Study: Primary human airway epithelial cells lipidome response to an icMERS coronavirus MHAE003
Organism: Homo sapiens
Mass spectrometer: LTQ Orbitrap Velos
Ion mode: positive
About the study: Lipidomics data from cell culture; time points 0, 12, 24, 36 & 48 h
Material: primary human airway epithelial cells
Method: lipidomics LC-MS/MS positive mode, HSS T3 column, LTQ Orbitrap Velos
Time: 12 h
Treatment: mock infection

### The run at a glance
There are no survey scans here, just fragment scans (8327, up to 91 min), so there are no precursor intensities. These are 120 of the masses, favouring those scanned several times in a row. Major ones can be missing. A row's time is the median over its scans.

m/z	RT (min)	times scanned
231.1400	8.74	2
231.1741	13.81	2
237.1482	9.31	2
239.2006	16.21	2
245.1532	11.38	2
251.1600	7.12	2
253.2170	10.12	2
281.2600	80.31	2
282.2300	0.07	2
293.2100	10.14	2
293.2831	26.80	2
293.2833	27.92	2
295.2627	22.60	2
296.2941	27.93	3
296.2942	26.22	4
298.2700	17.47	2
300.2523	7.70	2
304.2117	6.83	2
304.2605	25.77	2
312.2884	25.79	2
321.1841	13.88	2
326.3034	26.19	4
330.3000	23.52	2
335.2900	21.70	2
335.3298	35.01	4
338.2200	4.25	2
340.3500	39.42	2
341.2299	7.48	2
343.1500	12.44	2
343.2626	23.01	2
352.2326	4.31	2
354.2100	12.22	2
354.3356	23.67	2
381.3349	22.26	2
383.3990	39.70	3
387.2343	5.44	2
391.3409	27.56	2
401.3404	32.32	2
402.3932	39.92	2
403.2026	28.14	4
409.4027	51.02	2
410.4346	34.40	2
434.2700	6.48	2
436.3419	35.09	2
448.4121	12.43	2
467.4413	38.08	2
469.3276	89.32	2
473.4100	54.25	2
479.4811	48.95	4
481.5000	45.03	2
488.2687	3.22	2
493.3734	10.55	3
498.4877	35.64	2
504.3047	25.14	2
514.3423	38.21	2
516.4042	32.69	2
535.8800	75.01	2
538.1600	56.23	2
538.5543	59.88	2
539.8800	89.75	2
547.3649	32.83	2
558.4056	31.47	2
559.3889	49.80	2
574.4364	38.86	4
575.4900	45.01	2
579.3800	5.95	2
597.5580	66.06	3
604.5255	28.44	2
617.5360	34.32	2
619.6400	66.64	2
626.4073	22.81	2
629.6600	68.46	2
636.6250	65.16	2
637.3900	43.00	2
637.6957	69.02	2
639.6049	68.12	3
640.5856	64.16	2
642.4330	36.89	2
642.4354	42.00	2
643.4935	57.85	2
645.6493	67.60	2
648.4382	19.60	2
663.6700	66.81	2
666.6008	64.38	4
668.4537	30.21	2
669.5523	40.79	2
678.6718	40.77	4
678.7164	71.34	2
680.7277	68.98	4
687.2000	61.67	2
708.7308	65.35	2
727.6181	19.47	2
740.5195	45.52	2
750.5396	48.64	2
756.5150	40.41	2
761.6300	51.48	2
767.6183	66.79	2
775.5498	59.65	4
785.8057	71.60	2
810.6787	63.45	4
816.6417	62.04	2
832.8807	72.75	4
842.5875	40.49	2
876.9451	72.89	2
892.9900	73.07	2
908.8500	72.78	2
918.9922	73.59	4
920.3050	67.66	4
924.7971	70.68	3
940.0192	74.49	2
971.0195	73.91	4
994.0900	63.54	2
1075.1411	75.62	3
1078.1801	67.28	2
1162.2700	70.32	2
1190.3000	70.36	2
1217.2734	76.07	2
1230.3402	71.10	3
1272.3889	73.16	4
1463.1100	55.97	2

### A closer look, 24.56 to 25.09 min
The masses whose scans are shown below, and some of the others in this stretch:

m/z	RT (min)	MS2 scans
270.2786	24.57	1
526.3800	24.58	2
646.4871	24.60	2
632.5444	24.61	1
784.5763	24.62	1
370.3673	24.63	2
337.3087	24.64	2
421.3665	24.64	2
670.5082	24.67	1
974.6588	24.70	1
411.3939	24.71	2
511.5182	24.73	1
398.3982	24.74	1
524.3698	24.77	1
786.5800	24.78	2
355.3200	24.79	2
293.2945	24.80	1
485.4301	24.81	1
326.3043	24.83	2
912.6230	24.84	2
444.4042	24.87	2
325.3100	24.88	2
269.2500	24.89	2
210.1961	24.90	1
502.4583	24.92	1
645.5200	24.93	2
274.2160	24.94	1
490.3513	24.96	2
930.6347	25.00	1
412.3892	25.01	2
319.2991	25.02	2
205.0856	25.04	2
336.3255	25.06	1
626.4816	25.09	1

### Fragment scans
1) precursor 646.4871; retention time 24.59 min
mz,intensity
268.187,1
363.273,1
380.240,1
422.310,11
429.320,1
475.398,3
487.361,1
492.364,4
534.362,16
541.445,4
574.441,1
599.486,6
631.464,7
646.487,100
Candidate ion formulas, none certain: C35H68NO9+ 0.33. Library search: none.

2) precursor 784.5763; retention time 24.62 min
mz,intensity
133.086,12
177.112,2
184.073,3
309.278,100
C40H82NO13+; most likely C40H78O13 as [M+NH4]+. No structure assigned.
Peak assignments:
m/z 309.278 C20H37O2+
m/z 133.086 C6H13O3+
Possible structures for C40H78O13 [M+NH4]+ (probability):
CCCCCCCCC=CCCCCCCCC(=O)OCCOCCOCCOCCOCCOCCOCCOCCOCCOCCOCCO (in silico) 0.18
other 0.82

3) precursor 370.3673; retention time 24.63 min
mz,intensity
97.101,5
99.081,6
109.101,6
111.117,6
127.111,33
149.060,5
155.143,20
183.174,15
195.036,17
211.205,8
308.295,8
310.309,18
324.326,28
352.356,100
Tentative composition C23H48NO2+.
Peak assignments:
m/z 352.356 C23H46NO+
m/z 324.326 C21H42NO+
m/z 310.309 C20H40NO+
m/z 308.295 C20H38NO+
m/z 211.205 C14H27O+
m/z 183.174 C12H23O+
m/z 155.143 C10H19O+
m/z 127.111 C8H15O+
m/z 111.117 C8H15+
m/z 109.101 C8H13+
m/z 99.081 C6H11O+
m/z 97.101 C7H13+

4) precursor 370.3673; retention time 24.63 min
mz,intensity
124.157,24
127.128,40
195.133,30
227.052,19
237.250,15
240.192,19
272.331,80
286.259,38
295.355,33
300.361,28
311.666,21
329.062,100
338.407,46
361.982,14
Tentative composition C23H48NO2+. A better scan would help confirm this. Much of the strong signal is not assigned to this ion.

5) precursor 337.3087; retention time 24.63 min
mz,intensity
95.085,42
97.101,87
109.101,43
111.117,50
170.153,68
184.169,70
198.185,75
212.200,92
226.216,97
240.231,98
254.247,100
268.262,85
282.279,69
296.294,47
Tentative composition C22H41O2+. Another ion of the same compound would help confirm this. Much of the strong signal is not assigned to this ion.

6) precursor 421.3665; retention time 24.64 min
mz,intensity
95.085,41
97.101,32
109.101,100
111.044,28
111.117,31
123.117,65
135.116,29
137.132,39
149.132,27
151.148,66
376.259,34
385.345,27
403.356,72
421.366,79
The ion is C27H49O3+.
Peak assignments:
m/z 421.366 precursor
m/z 403.356 C27H47O2+
m/z 385.345 C27H45O+
m/z 151.148 C11H19+
m/z 149.132 C11H17+
m/z 137.132 C10H17+
m/z 135.116 C10H15+
m/z 123.117 C9H15+
m/z 111.117 C8H15+
m/z 111.044 C6H7O2+
m/z 109.101 C8H13+
m/z 97.101 C7H13+
m/z 95.085 C7H11+

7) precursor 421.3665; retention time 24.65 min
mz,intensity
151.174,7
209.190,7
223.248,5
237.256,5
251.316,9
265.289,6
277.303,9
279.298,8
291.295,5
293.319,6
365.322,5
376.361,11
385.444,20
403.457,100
Tentative composition C27H49O3+. Much of the strong signal is not assigned to this ion.

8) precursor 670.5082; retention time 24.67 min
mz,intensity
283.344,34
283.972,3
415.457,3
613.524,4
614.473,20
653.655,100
Reads as inorganic or metal-containing ion.

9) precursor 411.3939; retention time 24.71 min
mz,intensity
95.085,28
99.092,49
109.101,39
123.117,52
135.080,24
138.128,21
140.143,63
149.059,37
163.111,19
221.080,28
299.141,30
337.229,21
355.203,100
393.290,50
By mass alone: 140.143 C9H18N+, 138.128 C9H16N+, 123.117 C9H15+, 109.101 C8H13+, 99.092 C5H11N2+, 95.085 C7H11+. No confident formula. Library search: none.

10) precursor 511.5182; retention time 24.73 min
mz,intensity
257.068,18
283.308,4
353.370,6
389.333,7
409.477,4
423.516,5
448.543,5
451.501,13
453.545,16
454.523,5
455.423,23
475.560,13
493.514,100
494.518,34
Tentative composition C32H67N2O2+. A better scan would help confirm this.

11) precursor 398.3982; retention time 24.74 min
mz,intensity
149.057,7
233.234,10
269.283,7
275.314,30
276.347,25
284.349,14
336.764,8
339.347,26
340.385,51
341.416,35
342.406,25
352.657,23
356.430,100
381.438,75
Tentative composition C25H52NO2+. A better scan would help confirm this. Much of the strong signal is not assigned to this ion.

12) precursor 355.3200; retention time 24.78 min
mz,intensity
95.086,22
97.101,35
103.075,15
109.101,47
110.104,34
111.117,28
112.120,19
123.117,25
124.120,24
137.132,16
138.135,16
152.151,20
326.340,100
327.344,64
Tentative composition C22H43O3+. A better scan would help confirm this.

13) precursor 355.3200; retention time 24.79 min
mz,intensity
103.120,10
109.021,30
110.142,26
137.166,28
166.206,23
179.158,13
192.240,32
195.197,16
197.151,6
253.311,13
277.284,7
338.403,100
Tentative composition C22H43O3+. A better scan would help confirm this. Much of the strong signal is not assigned to this ion.

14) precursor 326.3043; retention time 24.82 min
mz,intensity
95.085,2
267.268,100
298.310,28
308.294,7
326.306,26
C20H40NO2+; most likely C20H39NO2 as [M+H]+. No structure assigned.
Peak assignments:
m/z 326.306 precursor
m/z 308.294 C20H38NO+
m/z 298.310 C19H40NO+
m/z 267.268 C18H35O+
Possible structures for C20H39NO2 [M+H]+ (probability):
N-(2-oxoethyl)octadecanamide, CCCCCCCCCCCCCCCCCC(=O)NCC=O 0.20
other 0.80

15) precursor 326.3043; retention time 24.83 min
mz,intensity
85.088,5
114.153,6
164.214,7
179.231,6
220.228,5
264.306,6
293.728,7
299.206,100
The ion is C20H40NO2+. Much of the strong signal is not assigned to this ion.

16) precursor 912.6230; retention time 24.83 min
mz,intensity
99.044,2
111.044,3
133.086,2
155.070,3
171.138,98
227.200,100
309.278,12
Tentative composition C46H90NO16+.
Peak assignments:
m/z 309.278 C20H37O2+
m/z 227.200 C14H27O2+
m/z 171.138 C10H19O2+

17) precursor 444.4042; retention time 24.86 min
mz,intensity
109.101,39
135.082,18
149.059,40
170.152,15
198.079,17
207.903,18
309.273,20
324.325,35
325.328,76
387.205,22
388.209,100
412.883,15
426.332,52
Tentative composition C26H54NO4+. A better scan would help confirm this.

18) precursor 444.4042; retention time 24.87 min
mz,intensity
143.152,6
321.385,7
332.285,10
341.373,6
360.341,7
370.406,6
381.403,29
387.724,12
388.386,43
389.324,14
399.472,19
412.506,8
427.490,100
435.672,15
Tentative composition C26H54NO4+. A better scan would help confirm this.

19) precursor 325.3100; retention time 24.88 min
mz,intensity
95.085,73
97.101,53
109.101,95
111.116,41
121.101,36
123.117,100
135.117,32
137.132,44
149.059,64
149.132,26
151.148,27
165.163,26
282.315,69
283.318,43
C21H41O2+; most likely C21H40O2 as [M+H]+. No structure assigned.
Peak assignments:
m/z 165.163 C12H21+
m/z 151.148 C11H19+
m/z 149.132 C11H17+
m/z 137.132 C10H17+
m/z 135.117 C10H15+
m/z 123.117 C9H15+
m/z 121.101 C9H13+
m/z 111.116 C8H15+
m/z 109.101 C8H13+
m/z 97.101 C7H13+
m/z 95.085 C7H11+

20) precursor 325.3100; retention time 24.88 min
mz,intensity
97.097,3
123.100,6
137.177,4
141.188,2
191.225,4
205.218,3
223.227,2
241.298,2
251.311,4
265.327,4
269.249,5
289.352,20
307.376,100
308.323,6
The ion is C21H41O2+. A better scan would help confirm this. Much of the strong signal is not assigned to this ion.

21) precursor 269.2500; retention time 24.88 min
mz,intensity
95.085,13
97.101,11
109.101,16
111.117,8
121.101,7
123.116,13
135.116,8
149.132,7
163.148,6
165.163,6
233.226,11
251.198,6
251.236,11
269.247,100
No confident formula. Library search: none.

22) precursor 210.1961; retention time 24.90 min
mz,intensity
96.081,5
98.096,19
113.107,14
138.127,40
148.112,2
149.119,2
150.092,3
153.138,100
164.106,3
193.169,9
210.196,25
C12H24N3+; most likely C12H23N3 as [M+H]+. No structure assigned.
Peak assignments:
m/z 210.196 precursor
m/z 193.169 C12H21N2+
m/z 153.138 C9H17N2+
m/z 138.127 C9H16N+
m/z 113.107 C6H13N2+
m/z 98.096 C6H12N+
m/z 96.081 C6H10N+

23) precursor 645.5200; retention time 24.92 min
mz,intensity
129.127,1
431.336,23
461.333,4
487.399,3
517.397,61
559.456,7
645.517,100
Reads as inorganic or metal-containing ion. A better scan would help confirm this.

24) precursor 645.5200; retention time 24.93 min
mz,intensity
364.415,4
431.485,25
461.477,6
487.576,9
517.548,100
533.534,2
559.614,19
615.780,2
Reads as inorganic or metal-containing ion.

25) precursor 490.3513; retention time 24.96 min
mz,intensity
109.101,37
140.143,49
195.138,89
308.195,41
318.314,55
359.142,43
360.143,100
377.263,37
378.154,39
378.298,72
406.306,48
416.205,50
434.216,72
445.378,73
By mass alone: 140.143 C9H18N+, 109.101 C8H13+. No confident formula. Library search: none.

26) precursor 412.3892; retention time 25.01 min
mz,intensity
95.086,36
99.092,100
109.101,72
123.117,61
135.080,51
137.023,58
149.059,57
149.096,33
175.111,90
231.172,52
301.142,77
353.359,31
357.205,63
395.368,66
By mass alone: 123.117 C9H15+, 109.101 C8H13+, 99.092 C5H11N2+, 95.086 C7H11+. No confident formula. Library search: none.

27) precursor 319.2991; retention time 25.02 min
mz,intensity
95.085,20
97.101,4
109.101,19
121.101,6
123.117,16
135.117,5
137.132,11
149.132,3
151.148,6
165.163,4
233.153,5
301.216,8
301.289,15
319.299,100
The ion is C22H39O+. Class: Fatty Acyls.
Peak assignments:
m/z 319.299 precursor
m/z 301.289 C22H37+
m/z 165.163 C12H21+
m/z 151.148 C11H19+
m/z 149.132 C11H17+
m/z 137.132 C10H17+
m/z 135.117 C10H15+
m/z 123.117 C9H15+
m/z 121.101 C9H13+
m/z 109.101 C8H13+
m/z 97.101 C7H13+
m/z 95.085 C7H11+

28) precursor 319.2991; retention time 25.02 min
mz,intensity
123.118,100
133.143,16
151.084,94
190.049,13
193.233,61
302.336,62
The ion is C22H39O+. A better scan would help confirm this. Much of the strong signal is not assigned to this ion.

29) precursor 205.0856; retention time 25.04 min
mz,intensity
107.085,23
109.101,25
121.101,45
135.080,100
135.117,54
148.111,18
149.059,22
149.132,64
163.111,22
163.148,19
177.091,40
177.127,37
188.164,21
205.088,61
The ion is C12H13O3+.

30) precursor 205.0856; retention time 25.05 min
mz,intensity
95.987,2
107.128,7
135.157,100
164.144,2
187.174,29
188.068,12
The ion is C12H13O3+. A better scan would help confirm this. Much of the strong signal is not assigned to this ion.

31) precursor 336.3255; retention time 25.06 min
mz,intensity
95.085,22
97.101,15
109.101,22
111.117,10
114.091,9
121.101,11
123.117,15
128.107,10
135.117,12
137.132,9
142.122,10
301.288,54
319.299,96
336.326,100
Tentatively the lipid FA 22:2 amide (C22H41NO, [M+H]+).
Peak assignments:
m/z 336.326 precursor
m/z 319.299 C22H39O+
m/z 301.288 C22H37+
m/z 142.122 C8H16NO+
m/z 137.132 C10H17+
m/z 135.117 C10H15+
m/z 128.107 C7H14NO+
m/z 123.117 C9H15+
m/z 121.101 C9H13+
m/z 114.091 C6H12NO+
m/z 111.117 C8H15+
m/z 109.101 C8H13+
m/z 97.101 C7H13+
m/z 95.085 C7H11+

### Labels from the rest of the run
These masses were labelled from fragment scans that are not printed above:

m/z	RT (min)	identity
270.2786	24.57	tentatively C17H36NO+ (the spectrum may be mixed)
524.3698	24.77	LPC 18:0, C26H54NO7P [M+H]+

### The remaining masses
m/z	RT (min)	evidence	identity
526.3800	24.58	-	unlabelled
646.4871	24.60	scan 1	unlabelled
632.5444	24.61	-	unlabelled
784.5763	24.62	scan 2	probably C40H78O13 [M+NH4]+
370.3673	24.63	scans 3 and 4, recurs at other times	tentatively C23H48NO2+ (perhaps background, or a peak's tail)
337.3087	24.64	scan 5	tentatively C22H41O2+ (the spectrum may be mixed)
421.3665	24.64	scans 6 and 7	C27H49O3+
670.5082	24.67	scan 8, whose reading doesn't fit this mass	unlabelled
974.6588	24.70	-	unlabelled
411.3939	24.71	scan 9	unlabelled
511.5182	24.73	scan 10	tentatively C32H67N2O2+
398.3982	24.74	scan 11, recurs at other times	tentatively C25H52NO2+ (the spectrum may be mixed) (perhaps background, or a peak's tail)
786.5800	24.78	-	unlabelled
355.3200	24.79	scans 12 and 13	tentatively C22H43O3+
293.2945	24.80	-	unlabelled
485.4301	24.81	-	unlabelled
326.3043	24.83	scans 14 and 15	probably C20H39NO2 [M+H]+
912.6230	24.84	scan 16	tentatively C46H90NO16+
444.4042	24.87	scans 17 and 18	tentatively C26H54NO4+
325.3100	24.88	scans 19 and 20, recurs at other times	probably C21H40O2 [M+H]+ (perhaps background, or a peak's tail)
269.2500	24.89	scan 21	unlabelled
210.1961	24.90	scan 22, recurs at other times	probably C12H23N3 [M+H]+ (perhaps background, or a peak's tail)
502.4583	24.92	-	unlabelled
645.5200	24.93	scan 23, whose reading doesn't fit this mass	unlabelled
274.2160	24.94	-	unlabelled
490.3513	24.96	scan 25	unlabelled
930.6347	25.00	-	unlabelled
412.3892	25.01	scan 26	unlabelled
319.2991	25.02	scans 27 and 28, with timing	probably [M+H-NH3]+ of the molecule that gives 336.3255 (tentatively FA 22:2 amide), usually a lab contaminant
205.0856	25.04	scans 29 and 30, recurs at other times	probably C12H13O3+ (perhaps background, or a peak's tail)
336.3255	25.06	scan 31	tentatively FA 22:2 amide, C22H41NO [M+H]+, usually a lab contaminant
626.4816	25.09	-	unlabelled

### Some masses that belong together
- At 25.06 min, 2 masses probably come from one molecule, tentatively FA 22:2 amide (C22H41NO), usually a lab contaminant: 336.3255 [M+H]+ and 319.2991 [M+H-NH3]+.